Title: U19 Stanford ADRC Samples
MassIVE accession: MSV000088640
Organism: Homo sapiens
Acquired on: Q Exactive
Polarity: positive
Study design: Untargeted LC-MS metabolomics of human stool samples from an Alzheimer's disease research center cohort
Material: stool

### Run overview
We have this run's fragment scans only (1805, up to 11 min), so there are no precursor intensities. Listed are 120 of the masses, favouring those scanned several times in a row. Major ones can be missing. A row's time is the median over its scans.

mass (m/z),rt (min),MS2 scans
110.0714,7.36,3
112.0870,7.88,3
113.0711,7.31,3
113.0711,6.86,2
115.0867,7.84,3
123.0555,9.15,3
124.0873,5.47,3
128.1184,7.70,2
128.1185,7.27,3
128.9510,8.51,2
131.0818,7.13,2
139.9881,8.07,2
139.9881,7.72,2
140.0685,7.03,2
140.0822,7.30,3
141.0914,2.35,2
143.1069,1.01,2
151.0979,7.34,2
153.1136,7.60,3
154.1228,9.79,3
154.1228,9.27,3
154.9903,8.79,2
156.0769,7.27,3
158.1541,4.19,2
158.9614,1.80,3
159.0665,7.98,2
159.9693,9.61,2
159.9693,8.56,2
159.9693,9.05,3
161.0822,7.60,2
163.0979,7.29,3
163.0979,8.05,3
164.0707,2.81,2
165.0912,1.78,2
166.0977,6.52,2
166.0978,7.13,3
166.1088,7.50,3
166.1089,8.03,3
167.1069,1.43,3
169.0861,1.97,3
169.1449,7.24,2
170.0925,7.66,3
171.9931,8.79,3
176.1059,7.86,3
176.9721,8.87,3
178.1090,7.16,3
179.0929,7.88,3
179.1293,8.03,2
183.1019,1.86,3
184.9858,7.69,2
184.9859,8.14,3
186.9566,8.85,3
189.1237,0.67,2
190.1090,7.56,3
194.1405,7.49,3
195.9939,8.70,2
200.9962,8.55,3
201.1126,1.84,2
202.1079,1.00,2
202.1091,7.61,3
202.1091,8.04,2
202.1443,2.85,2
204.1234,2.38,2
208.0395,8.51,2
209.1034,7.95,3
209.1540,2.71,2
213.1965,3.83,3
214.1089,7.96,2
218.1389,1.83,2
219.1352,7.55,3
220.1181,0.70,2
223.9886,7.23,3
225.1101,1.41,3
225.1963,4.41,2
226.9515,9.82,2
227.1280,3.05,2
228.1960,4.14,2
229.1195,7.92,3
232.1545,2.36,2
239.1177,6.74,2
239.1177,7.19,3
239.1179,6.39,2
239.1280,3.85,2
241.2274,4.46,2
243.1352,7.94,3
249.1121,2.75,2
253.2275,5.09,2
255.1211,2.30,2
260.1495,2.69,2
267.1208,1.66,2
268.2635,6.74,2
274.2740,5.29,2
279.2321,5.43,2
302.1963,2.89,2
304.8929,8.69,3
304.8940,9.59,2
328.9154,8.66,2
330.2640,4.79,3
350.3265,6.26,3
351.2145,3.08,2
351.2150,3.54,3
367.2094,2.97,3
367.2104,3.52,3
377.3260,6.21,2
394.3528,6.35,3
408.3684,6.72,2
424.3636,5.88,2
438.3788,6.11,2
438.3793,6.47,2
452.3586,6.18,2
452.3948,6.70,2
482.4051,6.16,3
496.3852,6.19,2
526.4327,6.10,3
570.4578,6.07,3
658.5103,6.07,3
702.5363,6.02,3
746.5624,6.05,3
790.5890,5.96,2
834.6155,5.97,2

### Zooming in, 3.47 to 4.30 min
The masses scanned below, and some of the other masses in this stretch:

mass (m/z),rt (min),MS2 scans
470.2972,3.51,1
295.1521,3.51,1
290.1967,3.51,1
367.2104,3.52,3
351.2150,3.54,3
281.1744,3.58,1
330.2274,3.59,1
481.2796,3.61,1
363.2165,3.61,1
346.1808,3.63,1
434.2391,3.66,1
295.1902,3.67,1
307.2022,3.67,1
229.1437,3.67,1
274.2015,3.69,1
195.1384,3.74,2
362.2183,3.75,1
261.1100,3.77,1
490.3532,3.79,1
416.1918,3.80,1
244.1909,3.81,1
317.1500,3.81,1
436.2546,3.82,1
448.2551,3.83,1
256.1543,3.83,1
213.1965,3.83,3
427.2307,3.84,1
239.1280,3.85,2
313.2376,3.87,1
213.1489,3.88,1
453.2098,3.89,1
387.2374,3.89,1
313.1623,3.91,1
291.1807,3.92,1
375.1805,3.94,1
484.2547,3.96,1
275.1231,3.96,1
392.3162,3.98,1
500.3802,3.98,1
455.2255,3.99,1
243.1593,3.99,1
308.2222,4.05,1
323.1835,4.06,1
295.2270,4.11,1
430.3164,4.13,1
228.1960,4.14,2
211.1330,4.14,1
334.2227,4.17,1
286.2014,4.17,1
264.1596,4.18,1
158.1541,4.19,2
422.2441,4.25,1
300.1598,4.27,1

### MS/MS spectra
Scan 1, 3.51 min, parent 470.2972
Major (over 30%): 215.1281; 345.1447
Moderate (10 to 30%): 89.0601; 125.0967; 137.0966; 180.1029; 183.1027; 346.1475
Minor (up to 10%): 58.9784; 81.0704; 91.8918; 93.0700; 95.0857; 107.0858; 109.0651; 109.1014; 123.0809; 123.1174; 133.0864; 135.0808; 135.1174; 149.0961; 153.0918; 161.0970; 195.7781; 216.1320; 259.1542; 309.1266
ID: Fragments with one fitting formula: 137.0966 C9H13O+, 125.0967 C8H13O+, 107.0858 C8H11+, 95.0857 C7H11+, 89.0601 C4H9O2+. Often a marker: 89.0601 (polyethylene glycol unit); isomers are possible.

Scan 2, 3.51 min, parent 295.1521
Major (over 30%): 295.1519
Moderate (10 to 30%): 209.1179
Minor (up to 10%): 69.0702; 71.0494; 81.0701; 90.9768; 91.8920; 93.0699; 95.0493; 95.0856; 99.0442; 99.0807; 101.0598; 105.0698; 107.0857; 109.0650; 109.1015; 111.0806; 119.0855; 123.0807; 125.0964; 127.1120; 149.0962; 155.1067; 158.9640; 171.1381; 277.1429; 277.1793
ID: C14H24NaO5+; most likely C14H24O5 as [M+Na]+. No structure assigned. This ion alone may not settle the call.

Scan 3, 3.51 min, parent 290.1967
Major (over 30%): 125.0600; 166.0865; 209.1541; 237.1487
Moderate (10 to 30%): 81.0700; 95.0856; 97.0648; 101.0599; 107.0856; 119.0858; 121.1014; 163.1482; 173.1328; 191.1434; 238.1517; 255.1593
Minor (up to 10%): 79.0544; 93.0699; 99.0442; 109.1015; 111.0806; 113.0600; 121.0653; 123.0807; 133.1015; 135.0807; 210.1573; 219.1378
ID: Appears at about the same time as scan 2, and the two masses fit one molecule, C14H24O5, as [M+Na]+ there and [M+NH4]+ here. The ion is then C14H28NO5+.

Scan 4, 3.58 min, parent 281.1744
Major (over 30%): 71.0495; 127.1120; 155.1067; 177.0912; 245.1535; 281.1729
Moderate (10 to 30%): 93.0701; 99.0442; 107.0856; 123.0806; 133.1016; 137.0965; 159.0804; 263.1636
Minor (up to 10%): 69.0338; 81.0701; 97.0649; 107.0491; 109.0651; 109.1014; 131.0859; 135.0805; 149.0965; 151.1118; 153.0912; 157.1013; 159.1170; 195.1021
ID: Assigned ions: 155.1067 C9H15O2+, 127.1120 C8H15O+. The ion is C16H25O4+.

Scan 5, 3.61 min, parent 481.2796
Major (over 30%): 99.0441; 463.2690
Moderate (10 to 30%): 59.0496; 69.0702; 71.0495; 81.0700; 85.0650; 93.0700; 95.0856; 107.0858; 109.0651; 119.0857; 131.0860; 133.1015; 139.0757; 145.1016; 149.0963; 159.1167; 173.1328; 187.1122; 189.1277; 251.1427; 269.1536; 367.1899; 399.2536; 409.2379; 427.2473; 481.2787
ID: Peaks explained: 463.2690 C26H39O7+, 99.0441 C5H7O2+, 95.0856 C7H11+, 71.0495 C4H7O+. Best ion formula, uncertain: C26H41O8+.

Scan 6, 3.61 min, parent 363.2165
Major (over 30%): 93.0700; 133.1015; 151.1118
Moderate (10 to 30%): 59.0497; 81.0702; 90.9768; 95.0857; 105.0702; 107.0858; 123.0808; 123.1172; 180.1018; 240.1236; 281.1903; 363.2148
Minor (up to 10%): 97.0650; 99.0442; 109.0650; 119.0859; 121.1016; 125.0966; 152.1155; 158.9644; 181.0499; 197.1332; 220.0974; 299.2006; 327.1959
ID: Tentative formulas, best first: C21H31O5+, score 0.60. The first would be C21H30O5 as [M+H]+. If C21H31O5+: fragments: 151.1118 C10H15O+, 93.0700 C7H9+.

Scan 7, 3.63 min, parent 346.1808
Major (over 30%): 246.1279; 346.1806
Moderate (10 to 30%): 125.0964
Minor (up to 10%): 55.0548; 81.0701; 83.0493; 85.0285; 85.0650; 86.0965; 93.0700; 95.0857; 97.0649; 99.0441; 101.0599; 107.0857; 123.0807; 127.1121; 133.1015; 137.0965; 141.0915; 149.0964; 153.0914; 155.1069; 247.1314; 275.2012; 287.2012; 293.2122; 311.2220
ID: Fragments with one fitting formula: 149.0964 C10H13O+, 125.0964 C8H13O+, 107.0857 C8H11+, 101.0599 C5H9O2+, 55.0548 C4H7+. Tentative formulas, best first: C23H24NO2+, score 0.43.

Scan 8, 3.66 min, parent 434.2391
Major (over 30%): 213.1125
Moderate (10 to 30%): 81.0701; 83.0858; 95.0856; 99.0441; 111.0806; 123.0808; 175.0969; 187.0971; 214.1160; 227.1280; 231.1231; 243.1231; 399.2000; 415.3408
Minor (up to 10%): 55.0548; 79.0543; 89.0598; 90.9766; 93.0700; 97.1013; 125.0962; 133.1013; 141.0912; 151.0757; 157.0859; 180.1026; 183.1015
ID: Assigned ions: 213.1125 C11H17O4+, 175.0969 C8H15O4+, 123.0808 C8H11O+. C20H36NO9+; most likely C20H32O9 as [M+NH4]+. No structure assigned.

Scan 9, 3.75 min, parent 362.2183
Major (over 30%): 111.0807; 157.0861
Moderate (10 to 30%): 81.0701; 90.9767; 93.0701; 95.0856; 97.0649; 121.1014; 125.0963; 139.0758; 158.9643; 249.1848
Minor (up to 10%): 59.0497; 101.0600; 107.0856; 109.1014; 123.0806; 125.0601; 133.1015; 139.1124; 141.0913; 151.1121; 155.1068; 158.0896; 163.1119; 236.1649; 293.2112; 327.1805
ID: Assigned product ions: 249.1848 C16H25O2+, 157.0861 C8H13O3+, 111.0807 C7H11O+, 93.0701 C7H9+. C17H32NO7+; most likely C17H28O7 as [M+NH4]+. No structure assigned.
Structure candidates for C17H28O7 [M+NH4]+, most likely first: Monic acid A, CC(=CC(=O)O)CC1OCC(CC2OC2C(C)C(C)O)C(O)C1O: 28% | something else: 72%

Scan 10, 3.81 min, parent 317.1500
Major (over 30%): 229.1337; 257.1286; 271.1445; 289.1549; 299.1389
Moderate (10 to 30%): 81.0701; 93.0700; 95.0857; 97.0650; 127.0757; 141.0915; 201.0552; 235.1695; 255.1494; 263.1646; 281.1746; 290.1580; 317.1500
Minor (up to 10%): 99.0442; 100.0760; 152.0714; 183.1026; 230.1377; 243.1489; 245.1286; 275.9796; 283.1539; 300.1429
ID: Fragments: 299.1389 C17H19N2O3+, 289.1549 C16H21N2O3+, 271.1445 C16H19N2O2+, 229.1337 C14H17N2O+. C17H21N2O4+; most likely C17H20N2O4 as [M+H]+. No structure assigned.

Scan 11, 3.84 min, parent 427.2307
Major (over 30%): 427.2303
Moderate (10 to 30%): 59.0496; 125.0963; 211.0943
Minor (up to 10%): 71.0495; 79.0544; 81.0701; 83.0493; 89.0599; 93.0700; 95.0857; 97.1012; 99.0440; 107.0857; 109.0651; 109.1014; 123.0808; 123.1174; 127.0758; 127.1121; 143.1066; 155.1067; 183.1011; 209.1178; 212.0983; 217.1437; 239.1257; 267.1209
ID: C20H36NaO8+; most likely C20H36O8 as [M+Na]+. No structure assigned.

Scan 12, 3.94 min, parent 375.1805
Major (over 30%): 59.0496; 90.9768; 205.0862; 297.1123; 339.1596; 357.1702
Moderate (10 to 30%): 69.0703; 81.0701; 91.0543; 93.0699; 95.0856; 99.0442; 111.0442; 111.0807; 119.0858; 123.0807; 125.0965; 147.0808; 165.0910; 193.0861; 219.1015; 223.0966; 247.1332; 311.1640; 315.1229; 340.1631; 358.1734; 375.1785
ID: Assigned ions: 357.1702 C21H25O5+, 339.1596 C21H23O4+, 297.1123 C18H17O4+, 205.0862 C12H13O3+, 99.0442 C5H7O2+, 59.0496 C3H7O+. The ion is C21H27O6+.

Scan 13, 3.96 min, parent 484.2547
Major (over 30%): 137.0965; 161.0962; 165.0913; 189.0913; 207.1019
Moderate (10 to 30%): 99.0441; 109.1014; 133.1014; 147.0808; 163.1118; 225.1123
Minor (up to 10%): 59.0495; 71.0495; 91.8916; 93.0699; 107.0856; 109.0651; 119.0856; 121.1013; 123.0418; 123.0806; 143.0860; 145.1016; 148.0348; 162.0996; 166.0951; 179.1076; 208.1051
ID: Fragment formulas: 207.1019 C12H15O3+, 189.0913 C12H13O2+, 165.0913 C10H13O2+, 161.0962 C11H13O+, 137.0965 C9H13O+, 99.0441 C5H7O2+. C24H38NO9+; most likely C24H34O9 as [M+NH4]+. No structure assigned.

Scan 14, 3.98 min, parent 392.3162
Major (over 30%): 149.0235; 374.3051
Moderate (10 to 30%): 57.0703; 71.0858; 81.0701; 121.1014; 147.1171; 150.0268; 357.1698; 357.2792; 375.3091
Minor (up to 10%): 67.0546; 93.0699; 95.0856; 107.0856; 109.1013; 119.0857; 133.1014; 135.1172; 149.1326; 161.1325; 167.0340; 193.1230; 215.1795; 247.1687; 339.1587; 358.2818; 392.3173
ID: Fragments: 374.3051 C24H40NO2+, 357.2792 C24H37O2+, 149.0235 C8H5O3+, 121.1014 C9H13+, 81.0701 C6H9+, 71.0858 C5H11+. The ion is C24H42NO3+. Likely class: Steroids and steroid derivatives.

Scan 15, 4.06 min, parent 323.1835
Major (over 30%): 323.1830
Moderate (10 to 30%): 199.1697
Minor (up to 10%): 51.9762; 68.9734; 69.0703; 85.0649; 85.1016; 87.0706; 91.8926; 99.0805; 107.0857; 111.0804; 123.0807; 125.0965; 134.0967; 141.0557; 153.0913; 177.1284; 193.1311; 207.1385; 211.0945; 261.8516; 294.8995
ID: C16H28NaO5+; most likely C16H28O5 as [M+Na]+. No structure assigned. This ion alone may not settle the call.

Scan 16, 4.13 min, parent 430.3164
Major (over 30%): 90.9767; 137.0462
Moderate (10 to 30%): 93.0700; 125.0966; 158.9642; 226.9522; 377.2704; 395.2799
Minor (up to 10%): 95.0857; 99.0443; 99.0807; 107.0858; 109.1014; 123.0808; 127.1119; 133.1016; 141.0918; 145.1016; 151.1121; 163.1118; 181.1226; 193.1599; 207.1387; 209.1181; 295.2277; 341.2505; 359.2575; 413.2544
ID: Neutral losses: H2O + NH3 to 395.2799. Best ion formula, uncertain: C23H44NO6+. This ion alone may not settle the call.

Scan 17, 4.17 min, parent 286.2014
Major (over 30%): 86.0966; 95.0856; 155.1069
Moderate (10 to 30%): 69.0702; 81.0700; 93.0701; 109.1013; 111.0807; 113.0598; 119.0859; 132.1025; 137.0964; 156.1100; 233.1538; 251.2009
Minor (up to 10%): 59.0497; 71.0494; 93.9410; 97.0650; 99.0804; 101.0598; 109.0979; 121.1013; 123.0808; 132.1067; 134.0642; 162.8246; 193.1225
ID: Assigned ions: 155.1069 C9H15O2+, 137.0964 C9H13O+, 132.1025 C6H14NO2+, 109.1013 C8H13+, 95.0856 C7H11+, 86.0966 C5H12N+. The ion is C15H28NO4+. Likely class: Carboxylic acids and derivatives.

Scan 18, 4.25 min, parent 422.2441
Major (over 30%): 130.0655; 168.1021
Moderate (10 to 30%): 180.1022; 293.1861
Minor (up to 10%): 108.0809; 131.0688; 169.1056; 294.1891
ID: Peaks explained: 168.1021 C9H14NO2+, 130.0655 C9H8N+. C25H32N3O3+; most likely C25H31N3O3 as [M+H]+. No structure assigned.

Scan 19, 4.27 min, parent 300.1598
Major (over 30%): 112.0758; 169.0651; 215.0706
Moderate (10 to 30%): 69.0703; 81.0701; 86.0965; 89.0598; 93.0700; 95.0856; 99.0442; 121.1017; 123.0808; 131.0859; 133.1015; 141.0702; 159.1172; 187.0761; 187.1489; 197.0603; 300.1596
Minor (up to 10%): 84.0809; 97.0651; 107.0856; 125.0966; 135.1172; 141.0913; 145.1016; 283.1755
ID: Assigned ions: 215.0706 C13H11O3+, 187.0761 C12H11O2+, 169.0651 C12H9O+, 112.0758 C6H10NO+, 95.0856 C7H11+, 69.0703 C5H9+. C18H22NO3+; most likely C18H21NO3 as [M+H]+. No structure assigned.
Structure candidates for C18H21NO3 [M+H]+, most likely first: O=C(C=CC=CC=Cc1ccc(O)c(O)c1)N1CCCCC1: 45% | O=C(CC=CC=Cc1ccc2c(c1)OCO2)N1CCCCC1: 9% | something else: 46%

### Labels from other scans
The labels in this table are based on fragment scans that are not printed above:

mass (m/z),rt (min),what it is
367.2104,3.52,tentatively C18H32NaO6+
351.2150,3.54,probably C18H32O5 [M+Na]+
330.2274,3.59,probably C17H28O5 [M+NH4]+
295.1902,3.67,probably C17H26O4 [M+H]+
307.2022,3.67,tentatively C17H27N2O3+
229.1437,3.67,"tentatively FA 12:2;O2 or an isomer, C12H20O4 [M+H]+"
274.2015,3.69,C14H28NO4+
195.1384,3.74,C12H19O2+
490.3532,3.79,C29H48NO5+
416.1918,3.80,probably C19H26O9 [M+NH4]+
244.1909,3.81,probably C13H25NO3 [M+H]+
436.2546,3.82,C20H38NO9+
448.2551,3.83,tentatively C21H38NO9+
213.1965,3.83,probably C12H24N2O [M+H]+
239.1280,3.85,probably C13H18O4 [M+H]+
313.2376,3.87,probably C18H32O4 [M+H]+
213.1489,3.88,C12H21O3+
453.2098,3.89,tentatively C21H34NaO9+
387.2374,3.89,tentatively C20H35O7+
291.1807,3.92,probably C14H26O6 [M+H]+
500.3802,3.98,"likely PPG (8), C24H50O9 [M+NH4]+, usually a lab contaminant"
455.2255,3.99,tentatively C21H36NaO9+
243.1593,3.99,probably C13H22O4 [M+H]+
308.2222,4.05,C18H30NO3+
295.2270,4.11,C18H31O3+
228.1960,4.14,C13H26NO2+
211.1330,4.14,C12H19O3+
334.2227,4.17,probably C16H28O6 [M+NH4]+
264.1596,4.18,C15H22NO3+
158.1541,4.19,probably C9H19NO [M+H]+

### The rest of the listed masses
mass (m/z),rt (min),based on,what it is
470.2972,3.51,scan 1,no label
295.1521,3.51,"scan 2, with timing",probably [M+Na]+ of the molecule that gives 290.1967 (C14H24O5)
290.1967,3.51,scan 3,probably C14H24O5 [M+NH4]+
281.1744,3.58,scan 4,C16H25O4+
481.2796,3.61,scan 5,tentatively C26H41O8+
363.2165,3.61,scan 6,no label
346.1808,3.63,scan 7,no label
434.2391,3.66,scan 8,probably C20H32O9 [M+NH4]+
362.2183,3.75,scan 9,probably C17H28O7 [M+NH4]+
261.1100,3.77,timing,probably [M+Na]+ of the molecule that gives 239.1280 (C13H18O4)
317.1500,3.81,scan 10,probably C17H20N2O4 [M+H]+
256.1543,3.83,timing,probably [M+NH4]+ of the molecule that gives 239.1280 (C13H18O4)
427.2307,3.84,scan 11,probably C20H36O8 [M+Na]+
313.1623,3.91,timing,probably [M+Na]+ of the molecule that gives 291.1807 (C14H26O6)
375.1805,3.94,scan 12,C21H27O6+
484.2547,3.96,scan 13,probably C24H34O9 [M+NH4]+
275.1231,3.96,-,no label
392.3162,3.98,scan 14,C24H42NO3+
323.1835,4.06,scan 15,probably C16H28O5 [M+Na]+
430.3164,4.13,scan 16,tentatively C23H44NO6+
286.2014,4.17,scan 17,C15H28NO4+
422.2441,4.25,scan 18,probably C25H31N3O3 [M+H]+
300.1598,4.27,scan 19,probably C18H21NO3 [M+H]+

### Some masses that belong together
- At 3.51 min, 2 masses probably come from one molecule, C14H24O5: 290.1967 [M+NH4]+ and 295.1521 [M+Na]+.
- At 3.85 min, 3 masses probably come from one molecule, C13H18O4: 239.1280 [M+H]+, 261.1100 [M+Na]+ and 256.1543 [M+NH4]+.
- At 3.92 min, 2 masses probably come from one molecule, C14H26O6: 291.1807 [M+H]+ and 313.1623 [M+Na]+.